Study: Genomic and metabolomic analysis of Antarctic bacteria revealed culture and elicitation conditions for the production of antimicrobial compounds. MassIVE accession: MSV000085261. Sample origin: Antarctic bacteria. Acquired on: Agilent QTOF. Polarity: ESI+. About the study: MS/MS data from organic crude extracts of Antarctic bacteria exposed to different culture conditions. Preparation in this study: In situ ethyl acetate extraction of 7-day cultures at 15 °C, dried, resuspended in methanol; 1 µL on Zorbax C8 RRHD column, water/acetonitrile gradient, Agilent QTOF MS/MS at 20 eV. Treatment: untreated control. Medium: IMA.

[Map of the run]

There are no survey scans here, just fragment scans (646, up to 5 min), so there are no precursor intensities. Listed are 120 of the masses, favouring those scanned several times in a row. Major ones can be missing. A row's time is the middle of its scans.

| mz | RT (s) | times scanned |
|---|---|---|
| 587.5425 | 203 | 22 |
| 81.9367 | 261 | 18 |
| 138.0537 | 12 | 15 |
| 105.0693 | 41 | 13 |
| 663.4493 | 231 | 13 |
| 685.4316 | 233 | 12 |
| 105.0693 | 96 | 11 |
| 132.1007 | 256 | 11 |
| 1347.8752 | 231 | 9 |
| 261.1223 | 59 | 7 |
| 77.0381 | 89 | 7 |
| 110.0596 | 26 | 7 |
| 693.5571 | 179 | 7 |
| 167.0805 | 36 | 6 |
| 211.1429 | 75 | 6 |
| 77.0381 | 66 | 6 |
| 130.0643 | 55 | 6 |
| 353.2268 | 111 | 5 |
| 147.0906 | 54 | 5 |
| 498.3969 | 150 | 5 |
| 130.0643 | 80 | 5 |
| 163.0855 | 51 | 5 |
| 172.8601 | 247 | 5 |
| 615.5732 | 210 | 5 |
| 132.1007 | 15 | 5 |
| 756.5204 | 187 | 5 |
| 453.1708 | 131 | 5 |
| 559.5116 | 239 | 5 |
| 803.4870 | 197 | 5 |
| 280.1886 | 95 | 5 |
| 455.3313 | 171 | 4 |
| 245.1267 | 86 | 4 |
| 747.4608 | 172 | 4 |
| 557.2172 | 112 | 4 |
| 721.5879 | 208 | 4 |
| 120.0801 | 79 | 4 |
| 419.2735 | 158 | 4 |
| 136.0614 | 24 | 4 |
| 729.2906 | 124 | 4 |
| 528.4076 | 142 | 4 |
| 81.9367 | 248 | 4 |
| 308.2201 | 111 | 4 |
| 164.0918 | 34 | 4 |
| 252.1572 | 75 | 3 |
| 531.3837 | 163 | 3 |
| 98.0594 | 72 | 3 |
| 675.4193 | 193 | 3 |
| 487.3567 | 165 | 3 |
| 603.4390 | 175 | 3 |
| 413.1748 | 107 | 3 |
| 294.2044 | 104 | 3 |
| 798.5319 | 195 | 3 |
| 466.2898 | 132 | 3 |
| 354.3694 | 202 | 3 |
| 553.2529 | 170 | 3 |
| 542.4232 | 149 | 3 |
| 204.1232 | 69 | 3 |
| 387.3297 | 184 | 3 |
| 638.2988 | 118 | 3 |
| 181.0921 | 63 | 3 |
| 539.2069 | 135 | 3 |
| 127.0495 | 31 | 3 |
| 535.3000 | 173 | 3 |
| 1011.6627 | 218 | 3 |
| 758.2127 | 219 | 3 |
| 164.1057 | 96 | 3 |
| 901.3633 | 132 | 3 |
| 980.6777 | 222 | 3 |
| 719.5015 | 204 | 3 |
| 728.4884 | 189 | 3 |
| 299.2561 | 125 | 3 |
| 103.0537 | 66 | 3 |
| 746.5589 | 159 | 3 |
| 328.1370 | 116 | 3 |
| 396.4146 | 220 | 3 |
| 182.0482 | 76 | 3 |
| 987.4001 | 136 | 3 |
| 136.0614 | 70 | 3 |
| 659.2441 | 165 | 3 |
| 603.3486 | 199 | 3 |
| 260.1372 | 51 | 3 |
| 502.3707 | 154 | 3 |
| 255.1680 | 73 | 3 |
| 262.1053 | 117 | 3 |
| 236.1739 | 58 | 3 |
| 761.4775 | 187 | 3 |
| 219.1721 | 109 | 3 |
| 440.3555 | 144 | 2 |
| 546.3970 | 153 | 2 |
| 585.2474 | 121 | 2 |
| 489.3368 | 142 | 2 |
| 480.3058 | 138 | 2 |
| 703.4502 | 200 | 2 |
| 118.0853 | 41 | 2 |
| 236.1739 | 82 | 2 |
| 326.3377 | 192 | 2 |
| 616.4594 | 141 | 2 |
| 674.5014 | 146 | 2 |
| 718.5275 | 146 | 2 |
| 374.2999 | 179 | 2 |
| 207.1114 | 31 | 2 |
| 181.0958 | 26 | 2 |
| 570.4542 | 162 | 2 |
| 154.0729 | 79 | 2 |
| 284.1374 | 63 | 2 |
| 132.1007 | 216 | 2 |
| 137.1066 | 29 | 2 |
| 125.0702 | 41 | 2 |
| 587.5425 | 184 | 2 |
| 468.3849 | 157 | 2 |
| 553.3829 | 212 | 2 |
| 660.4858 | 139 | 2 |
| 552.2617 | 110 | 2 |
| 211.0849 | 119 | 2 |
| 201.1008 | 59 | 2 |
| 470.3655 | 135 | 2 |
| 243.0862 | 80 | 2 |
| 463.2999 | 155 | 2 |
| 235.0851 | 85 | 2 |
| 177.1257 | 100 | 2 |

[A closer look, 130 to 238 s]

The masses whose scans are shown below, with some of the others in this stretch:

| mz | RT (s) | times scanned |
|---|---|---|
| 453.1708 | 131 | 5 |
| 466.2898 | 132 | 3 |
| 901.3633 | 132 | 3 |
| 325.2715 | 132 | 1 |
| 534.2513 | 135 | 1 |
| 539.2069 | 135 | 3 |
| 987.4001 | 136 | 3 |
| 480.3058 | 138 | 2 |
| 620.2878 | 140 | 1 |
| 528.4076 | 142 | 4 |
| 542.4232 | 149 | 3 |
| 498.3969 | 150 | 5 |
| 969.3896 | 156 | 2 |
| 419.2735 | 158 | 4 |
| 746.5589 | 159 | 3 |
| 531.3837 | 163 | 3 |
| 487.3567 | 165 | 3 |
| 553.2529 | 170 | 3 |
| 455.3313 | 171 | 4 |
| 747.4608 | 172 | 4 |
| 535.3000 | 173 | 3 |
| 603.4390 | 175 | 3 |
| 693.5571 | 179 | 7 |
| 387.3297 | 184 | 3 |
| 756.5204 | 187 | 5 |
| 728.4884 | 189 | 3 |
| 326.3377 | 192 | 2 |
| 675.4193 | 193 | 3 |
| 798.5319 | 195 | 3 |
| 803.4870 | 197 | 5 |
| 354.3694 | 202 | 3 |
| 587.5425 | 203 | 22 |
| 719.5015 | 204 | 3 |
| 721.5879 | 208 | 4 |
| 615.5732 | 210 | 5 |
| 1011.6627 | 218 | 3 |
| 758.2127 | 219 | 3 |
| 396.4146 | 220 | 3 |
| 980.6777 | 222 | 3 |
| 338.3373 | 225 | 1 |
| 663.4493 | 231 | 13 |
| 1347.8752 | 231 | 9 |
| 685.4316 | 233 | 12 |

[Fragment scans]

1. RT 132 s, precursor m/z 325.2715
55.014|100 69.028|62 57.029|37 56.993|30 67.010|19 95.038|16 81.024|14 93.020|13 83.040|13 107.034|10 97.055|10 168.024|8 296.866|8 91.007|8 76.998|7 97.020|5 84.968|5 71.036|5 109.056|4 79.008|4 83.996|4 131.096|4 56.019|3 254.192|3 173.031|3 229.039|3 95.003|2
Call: Composition C20H37O3+; not identified further. This scan alone may not settle the call. Much of the strong signal is not assigned to this ion.

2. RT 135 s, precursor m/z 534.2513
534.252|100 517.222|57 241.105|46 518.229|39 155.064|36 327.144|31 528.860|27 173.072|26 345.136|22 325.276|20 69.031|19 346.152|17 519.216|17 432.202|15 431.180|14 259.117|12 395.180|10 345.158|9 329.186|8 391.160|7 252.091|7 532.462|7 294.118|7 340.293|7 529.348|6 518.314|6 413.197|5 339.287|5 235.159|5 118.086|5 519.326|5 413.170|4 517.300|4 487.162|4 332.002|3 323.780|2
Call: Composition C24H40NO12+; not identified further. This scan alone may not settle the call. Estimated probability 0.95.
Fragment ions: 241.105 C12H17O5+ | 259.117 C12H19O6+ | 294.118 C11H20NO8+ | 327.144 C16H23O7+ | 339.287 C21H39O3+ | 345.136 C12H25O11+ | 346.152 C15H24NO8+ | 391.160 C17H27O10+ | 413.197 C17H33O11+ | 517.222 C24H37O12+ | 534.252 C24H40NO12+ precursor

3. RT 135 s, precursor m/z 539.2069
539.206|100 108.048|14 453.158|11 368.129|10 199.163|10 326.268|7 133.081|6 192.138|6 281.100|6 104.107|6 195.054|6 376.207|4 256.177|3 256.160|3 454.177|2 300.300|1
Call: Composition C24H36NaO12+; not identified further. This scan alone may not settle the call.

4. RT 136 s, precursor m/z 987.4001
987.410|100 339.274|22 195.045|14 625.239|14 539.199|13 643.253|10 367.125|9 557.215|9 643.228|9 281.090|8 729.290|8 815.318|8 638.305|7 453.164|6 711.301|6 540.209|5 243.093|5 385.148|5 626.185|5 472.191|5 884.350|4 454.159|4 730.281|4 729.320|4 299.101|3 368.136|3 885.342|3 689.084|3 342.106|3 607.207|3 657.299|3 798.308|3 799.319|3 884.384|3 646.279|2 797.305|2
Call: Likely formula C44H68O23 ([M+Na]+, ion C44H68NaO23+). Estimated probability 0.90. Class: Carboxylic acids and derivatives. This scan alone may not settle the call.
Fragment ions: 299.101 C19H16NaO2+ | 367.125 C14H23O11+ | 557.215 C24H38NaO13+ | 625.239 C28H42NaO14+ | 657.299 C28H49O17+ | 689.084 C24H26NaO22+ | 987.410 C44H68NaO23+ precursor
Possible structures for C44H68O23 [M+Na]+ (probability): CC(O)CC(=O)OC(C)CC(=O)OC(C)CC(=O)OC(C)CC(=O)OC(C)CC(=O)OC(C)CC(=O)OC(C)CC(=O)OC(C)CC(=O)OC(C)CC(=O)OC(C)CC(=O)OC(C)CC(=O)O (in silico) (0.18) | not listed (0.82)

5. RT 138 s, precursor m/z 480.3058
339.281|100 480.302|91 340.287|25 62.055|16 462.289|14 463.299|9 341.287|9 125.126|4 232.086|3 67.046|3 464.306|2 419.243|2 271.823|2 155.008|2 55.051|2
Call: Composition C23H47NO7P+; not identified further. Estimated probability 0.99.

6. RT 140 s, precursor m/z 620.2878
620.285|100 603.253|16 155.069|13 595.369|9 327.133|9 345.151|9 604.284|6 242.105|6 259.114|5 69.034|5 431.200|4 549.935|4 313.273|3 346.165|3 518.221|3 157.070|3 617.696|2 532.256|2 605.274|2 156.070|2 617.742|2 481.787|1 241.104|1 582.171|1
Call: Tentative composition C28H46NO14+. This scan alone may not settle the call.

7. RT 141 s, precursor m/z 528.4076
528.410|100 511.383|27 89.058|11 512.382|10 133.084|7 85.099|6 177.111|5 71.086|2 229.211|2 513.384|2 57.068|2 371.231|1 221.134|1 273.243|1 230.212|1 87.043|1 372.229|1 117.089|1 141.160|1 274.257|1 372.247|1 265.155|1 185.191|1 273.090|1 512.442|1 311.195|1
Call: Composition C26H58NO9+; not identified further. Estimated probability 0.95.
Fragment ions: 57.068 C4H9+ | 71.086 C5H11+ | 133.084 C6H13O3+ | 177.111 C8H17O4+ | 221.134 C17H17+ | 230.212 C13H28NO2+ | 273.243 C16H33O3+ | 511.383 C26H55O9+ | 512.382 C25H54NO9+ | 528.410 C26H58NO9+ precursor

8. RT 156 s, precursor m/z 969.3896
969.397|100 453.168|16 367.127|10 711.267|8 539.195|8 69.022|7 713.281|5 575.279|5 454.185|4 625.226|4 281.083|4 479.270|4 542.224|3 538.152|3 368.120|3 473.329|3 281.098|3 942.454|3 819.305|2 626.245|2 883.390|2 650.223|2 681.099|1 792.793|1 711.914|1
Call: Likely formula C44H66O22 ([M+Na]+, ion C44H66NaO22+). This scan alone may not settle the call. Estimated probability 0.78.
Fragment ions: 281.098 C12H18NaO6+ | 473.329 C29H45O5+ | 819.305 C38H52NaO18+ | 883.390 C41H64NaO19+ | 969.397 C44H66NaO22+ precursor
Possible structures for C44H66O22 [M+Na]+ (probability): CC1CC(=O)OC(C)CC(=O)OC(C)CC(=O)OC(C)CC(=O)OC(C)CC(=O)OC(C)CC(=O)OC(C)CC(=O)OC(C)CC(=O)OC(C)CC(=O)OC(C)CC(=O)OC(C)CC(=O)O1 (in silico) (0.13) | not listed (0.87)

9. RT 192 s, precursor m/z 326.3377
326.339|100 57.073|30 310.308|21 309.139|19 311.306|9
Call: Tentative composition C21H44NO+. This scan alone may not settle the call.

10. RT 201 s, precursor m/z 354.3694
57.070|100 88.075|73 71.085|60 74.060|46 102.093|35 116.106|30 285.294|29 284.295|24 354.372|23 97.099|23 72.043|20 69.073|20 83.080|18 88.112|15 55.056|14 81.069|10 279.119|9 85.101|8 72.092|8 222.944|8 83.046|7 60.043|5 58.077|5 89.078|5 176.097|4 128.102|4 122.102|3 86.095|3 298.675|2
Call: Likely formula C23H47NO ([M+H]+, ion C23H48NO+). Estimated probability 0.94. Class: Fatty Acyls.
Fragment ions: 57.070 C4H9+ | 60.043 C2H6NO+ | 71.085 C5H11+ | 72.043 C3H6NO+ | 74.060 C3H8NO+ | 81.069 C6H9+ | 85.101 C6H13+ | 88.075 C4H10NO+ | 88.112 C5H14N+ | 116.106 C6H14NO+ | 284.295 C18H38NO+ | 354.372 C23H48NO+ precursor
Possible structures for C23H47NO [M+H]+ (probability): tricosanamide, CCCCCCCCCCCCCCCCCCCCCCC(N)=O (0.49) | not listed (0.51)

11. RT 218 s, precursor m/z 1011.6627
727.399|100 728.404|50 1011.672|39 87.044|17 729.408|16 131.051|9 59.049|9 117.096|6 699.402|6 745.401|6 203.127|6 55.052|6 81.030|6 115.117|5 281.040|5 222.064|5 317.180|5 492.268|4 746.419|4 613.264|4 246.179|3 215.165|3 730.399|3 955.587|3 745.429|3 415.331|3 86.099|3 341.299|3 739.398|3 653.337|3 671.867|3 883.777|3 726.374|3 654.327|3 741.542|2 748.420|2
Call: Low-mass fragments fit 87.044 C4H7O2+, 59.049 C3H7O+.

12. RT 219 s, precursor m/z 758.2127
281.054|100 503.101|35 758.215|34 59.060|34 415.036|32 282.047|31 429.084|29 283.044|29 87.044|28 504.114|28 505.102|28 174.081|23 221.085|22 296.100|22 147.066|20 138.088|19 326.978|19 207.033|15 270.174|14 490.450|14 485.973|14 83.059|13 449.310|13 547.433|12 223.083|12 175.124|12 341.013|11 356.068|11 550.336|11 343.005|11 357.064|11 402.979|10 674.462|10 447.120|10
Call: Likely siloxane background ion. This scan alone may not settle the call. Estimated probability 0.90.

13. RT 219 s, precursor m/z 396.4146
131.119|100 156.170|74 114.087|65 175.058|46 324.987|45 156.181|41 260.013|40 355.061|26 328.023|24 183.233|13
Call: Tentative composition C26H54NO+. This scan alone may not settle the call.

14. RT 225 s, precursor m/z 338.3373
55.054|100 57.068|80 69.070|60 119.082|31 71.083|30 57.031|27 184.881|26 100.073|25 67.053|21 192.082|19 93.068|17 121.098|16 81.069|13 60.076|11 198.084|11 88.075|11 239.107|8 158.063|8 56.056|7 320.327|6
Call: Likely formula C22H43NO ([M+H]+, ion C22H44NO+). Estimated probability 0.91. Class: Fatty Acyls. This scan alone may not settle the call.
Fragment ions: 55.054 C4H7+ | 57.068 C4H9+ | 67.053 C5H7+ | 69.070 C5H9+ | 81.069 C6H9+ | 88.075 C4H10NO+ | 320.327 C22H42N+

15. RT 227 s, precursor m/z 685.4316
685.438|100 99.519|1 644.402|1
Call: Tentative composition C42H63NaO4P+. Another ion of the same compound would help confirm this.

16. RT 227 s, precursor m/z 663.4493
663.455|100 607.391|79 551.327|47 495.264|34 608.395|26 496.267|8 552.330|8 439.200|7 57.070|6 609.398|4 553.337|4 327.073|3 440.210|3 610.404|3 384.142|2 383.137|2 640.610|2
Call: [M+H]+, C42H63O4P, CC(C)(C)c1ccc(OP(=O)(Oc2ccc(C(C)(C)C)cc2C(C)(C)C)Oc2ccc(C(C)(C)C)cc2C(C)(C)C)c(C(C)(C)C)c1, Tris(2,4-di-tert-butylphenyl)phosphate [level 2].
Fragment ions: 383.137 C22H24O4P+ | 439.200 C26H32O4P+ | 495.264 C30H40O4P+ | 551.327 C34H48O4P+ | 553.337 C34H50O4P+ | 607.391 C38H56O4P+ | 663.455 C42H64O4P+ precursor

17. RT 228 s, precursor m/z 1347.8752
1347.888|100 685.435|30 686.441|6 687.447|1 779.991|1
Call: Appears at about the same time as scan 16, and together they fit one molecule, C42H63O4P, as [M+H]+ there and [2M+Na]+ here. The ion is then C84H126NaO8P2+.

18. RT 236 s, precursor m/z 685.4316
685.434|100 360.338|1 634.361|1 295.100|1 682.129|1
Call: Comes out with scan 16, and the two masses fit one molecule, C42H63O4P, as [M+H]+ there and [M+Na]+ here. The ion is then C42H63NaO4P+.

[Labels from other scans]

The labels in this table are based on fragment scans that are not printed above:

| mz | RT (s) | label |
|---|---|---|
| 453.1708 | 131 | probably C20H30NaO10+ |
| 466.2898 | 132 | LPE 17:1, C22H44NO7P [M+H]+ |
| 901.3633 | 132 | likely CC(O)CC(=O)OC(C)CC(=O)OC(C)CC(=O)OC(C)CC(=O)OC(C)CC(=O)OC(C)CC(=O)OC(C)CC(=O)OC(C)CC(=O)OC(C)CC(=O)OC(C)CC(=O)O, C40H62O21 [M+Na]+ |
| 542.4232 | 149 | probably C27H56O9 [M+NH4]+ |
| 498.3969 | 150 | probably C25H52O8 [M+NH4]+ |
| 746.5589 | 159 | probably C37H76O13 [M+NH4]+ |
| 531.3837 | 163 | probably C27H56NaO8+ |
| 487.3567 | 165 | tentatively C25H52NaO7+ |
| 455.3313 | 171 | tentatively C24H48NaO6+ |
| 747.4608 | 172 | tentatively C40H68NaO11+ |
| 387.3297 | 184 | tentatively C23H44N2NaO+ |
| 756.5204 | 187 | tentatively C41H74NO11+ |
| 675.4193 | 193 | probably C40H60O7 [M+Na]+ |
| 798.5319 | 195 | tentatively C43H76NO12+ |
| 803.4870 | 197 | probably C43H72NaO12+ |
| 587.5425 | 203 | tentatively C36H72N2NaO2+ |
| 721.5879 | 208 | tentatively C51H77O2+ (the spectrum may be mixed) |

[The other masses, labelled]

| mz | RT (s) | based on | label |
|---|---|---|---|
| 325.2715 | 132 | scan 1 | probably C20H37O3+ (the spectrum may be mixed) |
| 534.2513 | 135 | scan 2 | probably C24H40NO12+ |
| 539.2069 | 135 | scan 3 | probably C24H36NaO12+ |
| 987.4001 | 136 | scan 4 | probably C44H68O23 [M+Na]+ |
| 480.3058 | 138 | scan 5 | C23H47NO7P+ |
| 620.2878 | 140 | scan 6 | tentatively C28H46NO14+ |
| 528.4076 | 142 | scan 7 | C26H58NO9+, in a PEG-type series, so probably a contaminant |
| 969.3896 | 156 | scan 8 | probably C44H66O22 [M+Na]+ |
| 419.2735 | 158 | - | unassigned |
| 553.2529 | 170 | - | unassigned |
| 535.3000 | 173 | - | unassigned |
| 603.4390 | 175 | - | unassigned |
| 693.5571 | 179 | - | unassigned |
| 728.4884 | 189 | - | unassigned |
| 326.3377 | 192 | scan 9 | tentatively C21H44NO+ |
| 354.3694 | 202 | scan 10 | probably C23H47NO [M+H]+ |
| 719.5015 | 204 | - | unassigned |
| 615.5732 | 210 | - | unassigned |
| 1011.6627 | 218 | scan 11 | unassigned |
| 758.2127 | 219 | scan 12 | probably a siloxane background ion |
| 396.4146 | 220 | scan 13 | tentatively C26H54NO+ |
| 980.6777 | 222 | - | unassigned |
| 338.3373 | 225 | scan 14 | probably C22H43NO [M+H]+ |
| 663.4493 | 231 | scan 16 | putatively Tris(2,4-di-tert-butylphenyl)phosphate, C42H63O4P [M+H]+, usually a lab contaminant |
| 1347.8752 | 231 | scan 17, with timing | probably [2M+Na]+ of the molecule that gives 663.4493 (putatively Tris(2,4-di-tert-butylphenyl)phosphate), usually a lab contaminant |
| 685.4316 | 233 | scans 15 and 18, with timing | probably [M+Na]+ of the molecule that gives 663.4493 (putatively Tris(2,4-di-tert-butylphenyl)phosphate), usually a lab contaminant |

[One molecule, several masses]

- At 231 s, 3 masses probably come from one molecule, putatively Tris(2,4-di-tert-butylphenyl)phosphate (C42H63O4P), usually a lab contaminant: 663.4493 [M+H]+, 685.4316 [M+Na]+ and 1347.8752 [2M+Na]+.